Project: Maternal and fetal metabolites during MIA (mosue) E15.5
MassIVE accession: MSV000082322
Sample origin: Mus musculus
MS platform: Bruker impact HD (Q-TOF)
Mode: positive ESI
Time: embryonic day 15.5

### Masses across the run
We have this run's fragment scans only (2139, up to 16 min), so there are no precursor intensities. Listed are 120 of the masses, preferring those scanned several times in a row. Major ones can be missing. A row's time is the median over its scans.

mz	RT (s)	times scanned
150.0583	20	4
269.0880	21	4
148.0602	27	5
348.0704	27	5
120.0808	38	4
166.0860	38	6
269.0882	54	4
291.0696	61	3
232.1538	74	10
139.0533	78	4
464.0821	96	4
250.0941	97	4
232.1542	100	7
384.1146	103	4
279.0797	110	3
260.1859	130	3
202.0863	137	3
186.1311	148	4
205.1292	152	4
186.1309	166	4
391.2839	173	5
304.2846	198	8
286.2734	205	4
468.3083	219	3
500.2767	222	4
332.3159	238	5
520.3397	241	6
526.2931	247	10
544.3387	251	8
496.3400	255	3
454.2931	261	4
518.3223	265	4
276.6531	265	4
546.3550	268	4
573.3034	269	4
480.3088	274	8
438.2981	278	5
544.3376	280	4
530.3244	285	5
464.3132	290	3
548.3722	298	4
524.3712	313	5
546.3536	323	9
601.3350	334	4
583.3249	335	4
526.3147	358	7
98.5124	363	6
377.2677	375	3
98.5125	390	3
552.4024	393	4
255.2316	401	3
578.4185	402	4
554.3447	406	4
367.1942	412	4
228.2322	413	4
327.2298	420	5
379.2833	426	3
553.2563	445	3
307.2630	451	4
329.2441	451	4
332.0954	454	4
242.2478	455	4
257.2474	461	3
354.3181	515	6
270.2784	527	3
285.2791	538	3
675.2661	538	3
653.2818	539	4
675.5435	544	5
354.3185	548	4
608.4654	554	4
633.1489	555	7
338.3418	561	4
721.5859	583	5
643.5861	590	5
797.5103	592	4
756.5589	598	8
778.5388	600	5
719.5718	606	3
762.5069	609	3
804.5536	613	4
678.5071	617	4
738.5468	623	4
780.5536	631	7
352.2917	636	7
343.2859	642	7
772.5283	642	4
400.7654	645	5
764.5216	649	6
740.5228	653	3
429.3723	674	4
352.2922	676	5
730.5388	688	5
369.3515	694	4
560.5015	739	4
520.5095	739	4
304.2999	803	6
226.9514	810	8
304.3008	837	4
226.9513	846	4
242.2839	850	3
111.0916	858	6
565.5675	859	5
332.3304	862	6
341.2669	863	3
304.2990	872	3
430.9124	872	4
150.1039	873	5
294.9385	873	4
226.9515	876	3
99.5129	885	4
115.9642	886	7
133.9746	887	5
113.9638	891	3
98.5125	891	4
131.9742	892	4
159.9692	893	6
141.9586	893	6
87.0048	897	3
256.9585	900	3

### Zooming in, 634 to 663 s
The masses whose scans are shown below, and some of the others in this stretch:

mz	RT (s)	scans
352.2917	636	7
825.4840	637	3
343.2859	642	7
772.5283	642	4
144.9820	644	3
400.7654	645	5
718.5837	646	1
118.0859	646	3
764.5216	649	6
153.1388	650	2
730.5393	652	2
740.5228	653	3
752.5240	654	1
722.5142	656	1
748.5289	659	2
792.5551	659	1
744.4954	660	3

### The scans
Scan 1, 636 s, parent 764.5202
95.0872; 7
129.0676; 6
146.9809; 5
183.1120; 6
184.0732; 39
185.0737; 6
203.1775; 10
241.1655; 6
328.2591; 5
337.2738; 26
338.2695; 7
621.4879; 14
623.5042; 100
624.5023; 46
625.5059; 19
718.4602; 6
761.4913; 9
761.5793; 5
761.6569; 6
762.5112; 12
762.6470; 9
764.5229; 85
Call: Ion formula C43H75NO8P+; adduct and structure open. (p = 0.98). Class: Glycerophospholipids.
Peak assignments: 764.5229 = precursor; 623.5042 = C41H67O4+ (C2H8NO4P lost); 621.4879 = C41H65O4+; 338.2695 = C20H36NO3+; 337.2738 = C21H37O3+; 203.1775 = C15H23+; 184.0732 = C5H15NO4P+

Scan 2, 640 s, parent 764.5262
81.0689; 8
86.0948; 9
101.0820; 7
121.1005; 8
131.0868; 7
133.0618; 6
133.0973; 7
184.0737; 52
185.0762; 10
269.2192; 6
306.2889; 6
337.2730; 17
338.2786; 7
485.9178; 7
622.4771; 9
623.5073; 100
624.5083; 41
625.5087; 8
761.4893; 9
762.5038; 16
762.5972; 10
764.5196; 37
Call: Ion formula probably C43H75NO8P+.

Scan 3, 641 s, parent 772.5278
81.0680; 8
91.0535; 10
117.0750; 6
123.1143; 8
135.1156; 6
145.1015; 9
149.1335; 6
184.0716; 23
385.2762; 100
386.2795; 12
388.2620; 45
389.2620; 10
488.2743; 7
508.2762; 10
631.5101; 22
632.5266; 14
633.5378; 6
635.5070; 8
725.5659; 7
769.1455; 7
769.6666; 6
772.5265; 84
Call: Ion formula C45H75NO7P+; adduct and structure open. (p = 0.99). Class: Glycerophospholipids.
Peak assignments: 772.5265 = precursor; 631.5101 = C43H67O3+ (C2H8NO4P lost); 488.2743 = C24H43NO7P+; 385.2762 = C28H35N+•; 184.0716 = C5H15NO4P+; 145.1015 = C11H13+; 135.1156 = C10H15+; 91.0535 = C7H7+

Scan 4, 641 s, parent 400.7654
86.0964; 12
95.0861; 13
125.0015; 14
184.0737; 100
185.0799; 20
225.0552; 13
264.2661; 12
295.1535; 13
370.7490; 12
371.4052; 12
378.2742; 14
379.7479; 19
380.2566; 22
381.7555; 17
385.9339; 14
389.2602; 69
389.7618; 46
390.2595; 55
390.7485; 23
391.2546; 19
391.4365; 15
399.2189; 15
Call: Low-mass fragments fit 95.0861 C7H11+, 86.0964 C5H12N+. Formula: undetermined. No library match.

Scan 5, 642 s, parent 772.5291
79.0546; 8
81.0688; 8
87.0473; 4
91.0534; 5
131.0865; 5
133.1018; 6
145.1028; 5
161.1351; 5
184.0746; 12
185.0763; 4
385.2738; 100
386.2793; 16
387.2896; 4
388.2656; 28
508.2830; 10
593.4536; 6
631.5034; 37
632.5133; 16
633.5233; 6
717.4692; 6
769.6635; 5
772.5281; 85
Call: Ion formula C45H75NO7P+; adduct and structure open. (p = 0.97). Class: Glycerophospholipids.
Peak assignments: 772.5281 = precursor; 633.5233 = C43H69O3+ (C2H6NO4P lost); 632.5133 = C39H71NO3P+ (C6H4O4 lost); 508.2830 = C27H43NO6P+; 387.2896 = C25H39O3+; 385.2738 = C25H37O3+; 91.0534 = C7H7+; 81.0688 = C6H9+; 79.0546 = C6H7+

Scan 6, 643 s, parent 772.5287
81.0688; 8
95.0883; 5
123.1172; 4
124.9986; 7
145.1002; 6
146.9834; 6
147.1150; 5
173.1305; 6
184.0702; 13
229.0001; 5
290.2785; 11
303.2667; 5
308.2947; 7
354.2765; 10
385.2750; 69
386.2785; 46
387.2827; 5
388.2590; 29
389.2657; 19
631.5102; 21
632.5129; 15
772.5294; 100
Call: Ion formula C45H75NO7P+; adduct and structure open. (p = 0.98). Class: Glycerophospholipids.
Peak assignments: 772.5294 = precursor; 632.5129 = C39H71NO3P+ (C6H4O4 lost); 631.5102 = C43H67O3+ (C2H8NO4P lost); 389.2657 = C24H37O4+; 388.2590 = C20H39NO4P+; 386.2785 = C21H41NO3P+; 308.2947 = C20H38NO+; 303.2667 = C21H35O+; 146.9834 = C4H4O4P+; 145.1002 = C11H13+; 124.9986 = C2H6O4P+; 123.1172 = C9H15+; 81.0688 = C6H9+

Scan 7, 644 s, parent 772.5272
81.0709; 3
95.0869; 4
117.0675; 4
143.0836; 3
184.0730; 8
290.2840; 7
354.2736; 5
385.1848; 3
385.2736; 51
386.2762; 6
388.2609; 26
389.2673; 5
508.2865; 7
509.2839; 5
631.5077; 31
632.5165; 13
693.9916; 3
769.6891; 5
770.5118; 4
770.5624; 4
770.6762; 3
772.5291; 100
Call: Ion formula C45H75NO7P+; adduct and structure open. (p = 0.96). Class: Glycerophospholipids. A better scan would help confirm this.
Peak assignments: 772.5291 = precursor; 632.5165 = C39H71NO3P+ (C6H4O4 lost); 631.5077 = C43H67O3+ (C2H8NO4P lost); 389.2673 = C24H37O4+; 385.2736 = C25H37O3+; 354.2736 = C17H41NO4P+; 290.2840 = C20H36N+; 184.0730 = C5H15NO4P+

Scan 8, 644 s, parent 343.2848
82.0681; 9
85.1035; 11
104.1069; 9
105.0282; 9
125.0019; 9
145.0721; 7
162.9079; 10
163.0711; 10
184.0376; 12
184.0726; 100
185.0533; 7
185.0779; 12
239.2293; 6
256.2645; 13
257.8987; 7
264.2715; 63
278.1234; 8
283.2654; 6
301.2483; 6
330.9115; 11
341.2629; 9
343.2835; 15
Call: Low-mass fragments fit 104.1069 C5H14NO+. Formula: undetermined. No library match.

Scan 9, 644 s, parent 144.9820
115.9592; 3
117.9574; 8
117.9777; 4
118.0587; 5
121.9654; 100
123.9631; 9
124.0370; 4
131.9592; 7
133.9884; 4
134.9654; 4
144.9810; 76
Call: Reads as inorganic or metal-containing ion. (p = 0.80)

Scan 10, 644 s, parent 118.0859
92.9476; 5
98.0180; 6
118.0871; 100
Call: Ion formula C5H12NO2+; adduct and structure open.

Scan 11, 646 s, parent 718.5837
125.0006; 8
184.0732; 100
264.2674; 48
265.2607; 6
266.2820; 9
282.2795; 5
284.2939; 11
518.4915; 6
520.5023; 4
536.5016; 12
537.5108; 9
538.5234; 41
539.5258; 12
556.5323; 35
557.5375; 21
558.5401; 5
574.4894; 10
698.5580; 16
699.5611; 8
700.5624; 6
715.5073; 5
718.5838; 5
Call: Mass differences fit C6H10O5 to 556.5323. Candidate ion formulas, none certain: C39H81N3O6P+, score 0.17. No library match.

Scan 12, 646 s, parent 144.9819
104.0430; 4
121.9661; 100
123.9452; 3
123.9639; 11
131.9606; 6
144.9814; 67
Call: Reads as inorganic or metal-containing ion. (p = 0.80)

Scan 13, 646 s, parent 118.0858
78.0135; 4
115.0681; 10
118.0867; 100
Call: Ion formula probably C5H12NO2+. A better scan would help confirm this.

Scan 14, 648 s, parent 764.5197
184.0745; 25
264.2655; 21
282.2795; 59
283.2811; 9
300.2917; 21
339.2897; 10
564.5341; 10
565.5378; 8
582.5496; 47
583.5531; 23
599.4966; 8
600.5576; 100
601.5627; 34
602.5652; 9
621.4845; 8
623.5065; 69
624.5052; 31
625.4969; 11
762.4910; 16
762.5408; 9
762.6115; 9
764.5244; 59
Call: Ion formula probably C43H75NO8P+. A better scan would help confirm this.

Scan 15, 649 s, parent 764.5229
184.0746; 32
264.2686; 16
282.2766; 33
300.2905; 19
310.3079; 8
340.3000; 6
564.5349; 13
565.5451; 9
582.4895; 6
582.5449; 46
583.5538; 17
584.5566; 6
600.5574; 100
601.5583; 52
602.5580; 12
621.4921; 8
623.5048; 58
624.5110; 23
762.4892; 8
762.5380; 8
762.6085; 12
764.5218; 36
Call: Ion formula probably C43H75NO8P+. (p = 0.84).
Peak assignments: 764.5218 = precursor; 623.5048 = C41H67O4+ (C2H8NO4P lost); 602.5580 = C40H74O3+•; 564.5349 = C36H70NO3+ (C7H5O5P lost); 340.3000 = C24H38N+; 310.3079 = C20H40NO+; 300.2905 = C18H38NO2+; 282.2766 = C18H36NO+; 264.2686 = C18H34N+; 184.0746 = C12H10NO+

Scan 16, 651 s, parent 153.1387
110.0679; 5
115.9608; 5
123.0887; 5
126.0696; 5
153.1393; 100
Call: Ion formula probably C9H17N2+.

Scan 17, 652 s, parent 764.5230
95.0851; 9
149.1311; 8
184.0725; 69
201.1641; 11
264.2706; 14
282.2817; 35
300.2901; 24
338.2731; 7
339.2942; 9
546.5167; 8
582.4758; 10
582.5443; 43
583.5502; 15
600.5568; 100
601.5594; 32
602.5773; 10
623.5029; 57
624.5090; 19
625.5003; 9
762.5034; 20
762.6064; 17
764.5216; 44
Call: Ion formula probably C43H75NO8P+. (p = 0.59).
Peak assignments: 764.5216 = precursor; 623.5029 = C41H67O4+ (C2H8NO4P lost); 300.2901 = C18H38NO2+; 201.1641 = C15H21+; 184.0725 = C5H15NO4P+; 149.1311 = C11H17+; 95.0851 = C7H11+

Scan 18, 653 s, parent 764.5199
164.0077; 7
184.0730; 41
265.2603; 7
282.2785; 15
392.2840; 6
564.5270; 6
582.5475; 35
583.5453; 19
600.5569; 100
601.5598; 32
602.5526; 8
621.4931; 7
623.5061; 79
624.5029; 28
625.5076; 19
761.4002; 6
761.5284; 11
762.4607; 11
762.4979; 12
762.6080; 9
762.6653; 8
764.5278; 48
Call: Ion formula probably C43H75NO8P+. (p = 0.84). Class: Glycerophospholipids.
Peak assignments: 764.5278 = precursor; 583.5453 = C40H71O2+ (C3H4NO6P lost); 282.2785 = C18H36NO+; 184.0730 = C5H15NO4P+

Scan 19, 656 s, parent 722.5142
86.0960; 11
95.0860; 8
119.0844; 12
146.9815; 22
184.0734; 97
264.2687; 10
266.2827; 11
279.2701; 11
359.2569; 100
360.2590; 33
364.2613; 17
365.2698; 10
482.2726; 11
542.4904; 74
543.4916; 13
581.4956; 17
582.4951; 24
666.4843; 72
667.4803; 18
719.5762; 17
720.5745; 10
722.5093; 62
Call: Ion formula C41H73NO7P+; adduct and structure open. (p = 0.99). Class: Glycerophospholipids.
Peak assignments: 722.5093 = precursor; 666.4843 = C38H69NO6P+ (C3H4O lost); 582.4951 = C35H69NO3P+ (C6H4O4 lost); 542.4904 = C36H64NO2+ (C5H9O5P lost); 359.2569 = C23H35O3+; 266.2827 = C18H36N+; 264.2687 = C18H34N+; 184.0734 = C5H15NO4P+; 119.0844 = C9H11+; 95.0860 = C7H11+; 86.0960 = C5H12N+

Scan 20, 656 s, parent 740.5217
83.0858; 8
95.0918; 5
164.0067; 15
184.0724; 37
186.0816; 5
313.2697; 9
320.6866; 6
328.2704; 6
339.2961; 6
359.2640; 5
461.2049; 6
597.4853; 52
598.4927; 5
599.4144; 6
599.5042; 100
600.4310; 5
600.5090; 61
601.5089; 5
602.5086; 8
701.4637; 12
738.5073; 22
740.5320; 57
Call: Ion formula C41H75NO8P+; adduct and structure open. (p = 0.99). Class: Glycerophospholipids.
Peak assignments: 600.5090 = C35H71NO4P+ (C6H4O4 lost); 599.5042 = C39H67O4+ (C2H8NO4P lost); 598.4927 = C35H69NO4P+ (C6H6O4 lost); 184.0724 = C5H15NO4P+; 83.0858 = C6H11+

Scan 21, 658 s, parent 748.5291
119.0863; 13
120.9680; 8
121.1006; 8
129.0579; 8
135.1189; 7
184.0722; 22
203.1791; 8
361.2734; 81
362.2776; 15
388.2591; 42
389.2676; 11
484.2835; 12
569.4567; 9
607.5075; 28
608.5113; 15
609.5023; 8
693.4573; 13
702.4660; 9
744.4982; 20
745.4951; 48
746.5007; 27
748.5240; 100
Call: Ion formula probably C43H75NO7P+. (p = 0.81). Class: Glycerophospholipids.
Peak assignments: 748.5240 = precursor; 607.5075 = C41H67O3+ (C2H8NO4P lost); 484.2835 = C25H43NO6P+; 389.2676 = C24H37O4+; 388.2591 = C20H39NO4P+; 361.2734 = C23H37O3+; 203.1791 = C15H23+; 184.0722 = C5H15NO4P+; 121.1006 = C9H13+; 120.9680 = C2H2O4P+

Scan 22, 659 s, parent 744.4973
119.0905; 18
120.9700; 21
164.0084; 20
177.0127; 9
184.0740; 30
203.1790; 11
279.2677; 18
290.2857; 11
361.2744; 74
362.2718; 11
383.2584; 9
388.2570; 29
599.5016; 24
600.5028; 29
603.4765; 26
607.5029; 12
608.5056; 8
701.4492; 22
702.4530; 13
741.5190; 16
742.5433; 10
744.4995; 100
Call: Mass differences fit C2H8NO4P to 603.4765. Formula: undetermined. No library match.

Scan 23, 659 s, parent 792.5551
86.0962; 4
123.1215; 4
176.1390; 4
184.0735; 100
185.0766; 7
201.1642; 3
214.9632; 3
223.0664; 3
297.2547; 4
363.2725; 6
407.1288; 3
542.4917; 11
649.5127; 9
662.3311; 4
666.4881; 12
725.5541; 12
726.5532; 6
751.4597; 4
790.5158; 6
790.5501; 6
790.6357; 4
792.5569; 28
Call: Ion formula probably C45H79NO8P+. (p = 0.75). Class: Glycerophospholipids.
Peak assignments: 792.5569 = precursor; 542.4917 = C36H64NO2+; 184.0735 = C5H15NO4P+

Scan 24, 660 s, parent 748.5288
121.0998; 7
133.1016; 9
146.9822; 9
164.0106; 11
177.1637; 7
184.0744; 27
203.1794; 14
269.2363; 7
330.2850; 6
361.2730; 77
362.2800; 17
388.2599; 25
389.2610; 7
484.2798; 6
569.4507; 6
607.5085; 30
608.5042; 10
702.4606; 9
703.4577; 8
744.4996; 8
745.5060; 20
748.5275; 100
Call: Ion formula C43H75NO7P+; adduct and structure open. (p = 1.00). Class: Glycerophospholipids.
Peak assignments: 748.5275 = precursor; 702.4606 = C41H67O7P+•; 608.5042 = C40H66NO3+ (C3H9O4P lost); 607.5085 = C41H67O3+ (C2H8NO4P lost); 484.2798 = C25H43NO6P+; 362.2800 = C19H41NO3P+; 361.2730 = C23H37O3+; 203.1794 = C15H23+; 177.1637 = C13H21+; 164.0106 = C4H7NO4P+; 133.1016 = C10H13+; 121.0998 = C9H13+

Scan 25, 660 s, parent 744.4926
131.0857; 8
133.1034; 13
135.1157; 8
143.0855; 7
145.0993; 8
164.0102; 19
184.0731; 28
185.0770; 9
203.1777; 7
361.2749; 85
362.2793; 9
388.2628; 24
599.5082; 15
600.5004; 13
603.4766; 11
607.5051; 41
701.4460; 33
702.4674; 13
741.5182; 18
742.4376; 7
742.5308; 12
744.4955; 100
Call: Ion formula C41H72NNaO7P+; adduct and structure open. (p = 0.91). Class: Glycerophospholipids. This ion alone may not settle the call.
Peak assignments: 744.4955 = precursor; 701.4460 = C39H67NaO7P+ (C2H5N lost); 607.5051 = C39H68NaO3+ (C2H4NO4P lost); 203.1777 = C15H23+; 143.0855 = C11H11+; 135.1157 = C10H15+; 131.0857 = C10H11+

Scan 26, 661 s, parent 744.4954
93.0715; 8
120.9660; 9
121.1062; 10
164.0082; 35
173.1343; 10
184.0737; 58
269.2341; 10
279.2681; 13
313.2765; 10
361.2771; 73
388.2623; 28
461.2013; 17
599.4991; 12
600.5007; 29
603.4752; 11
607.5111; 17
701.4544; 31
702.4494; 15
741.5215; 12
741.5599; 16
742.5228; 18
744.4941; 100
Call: Mass differences fit C3H6 to 702.4494, C2H8NO4P to 603.4752. Formula: undetermined. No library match.

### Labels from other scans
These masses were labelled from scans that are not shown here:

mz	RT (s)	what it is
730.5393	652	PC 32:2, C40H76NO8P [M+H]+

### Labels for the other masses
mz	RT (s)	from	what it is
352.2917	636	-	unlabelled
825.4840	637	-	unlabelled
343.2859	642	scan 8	unlabelled
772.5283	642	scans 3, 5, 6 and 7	C45H75NO7P+
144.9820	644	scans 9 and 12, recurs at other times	probably an inorganic or metal-containing ion (perhaps background, or a peak's tail)
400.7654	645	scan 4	unlabelled
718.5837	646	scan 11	unlabelled
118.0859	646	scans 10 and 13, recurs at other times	probably C5H12NO2+ (perhaps background, or a peak's tail)
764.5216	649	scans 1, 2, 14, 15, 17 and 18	C43H75NO8P+
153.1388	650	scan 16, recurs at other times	tentatively C9H17N2+ (perhaps background, or a peak's tail)
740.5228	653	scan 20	C41H75NO8P+
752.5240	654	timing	probably [M+Na]+ of the molecule that gives 730.5393 (PC 32:2)
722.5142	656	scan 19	C41H73NO7P+
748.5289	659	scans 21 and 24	tentatively C43H75NO7P+
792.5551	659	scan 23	tentatively C45H79NO8P+
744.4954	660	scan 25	probably C41H72NNaO7P+

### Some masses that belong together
- At 652 s, 2 masses probably come from one molecule, PC 32:2 (C40H76NO8P): 730.5393 [M+H]+ and 752.5240 [M+Na]+.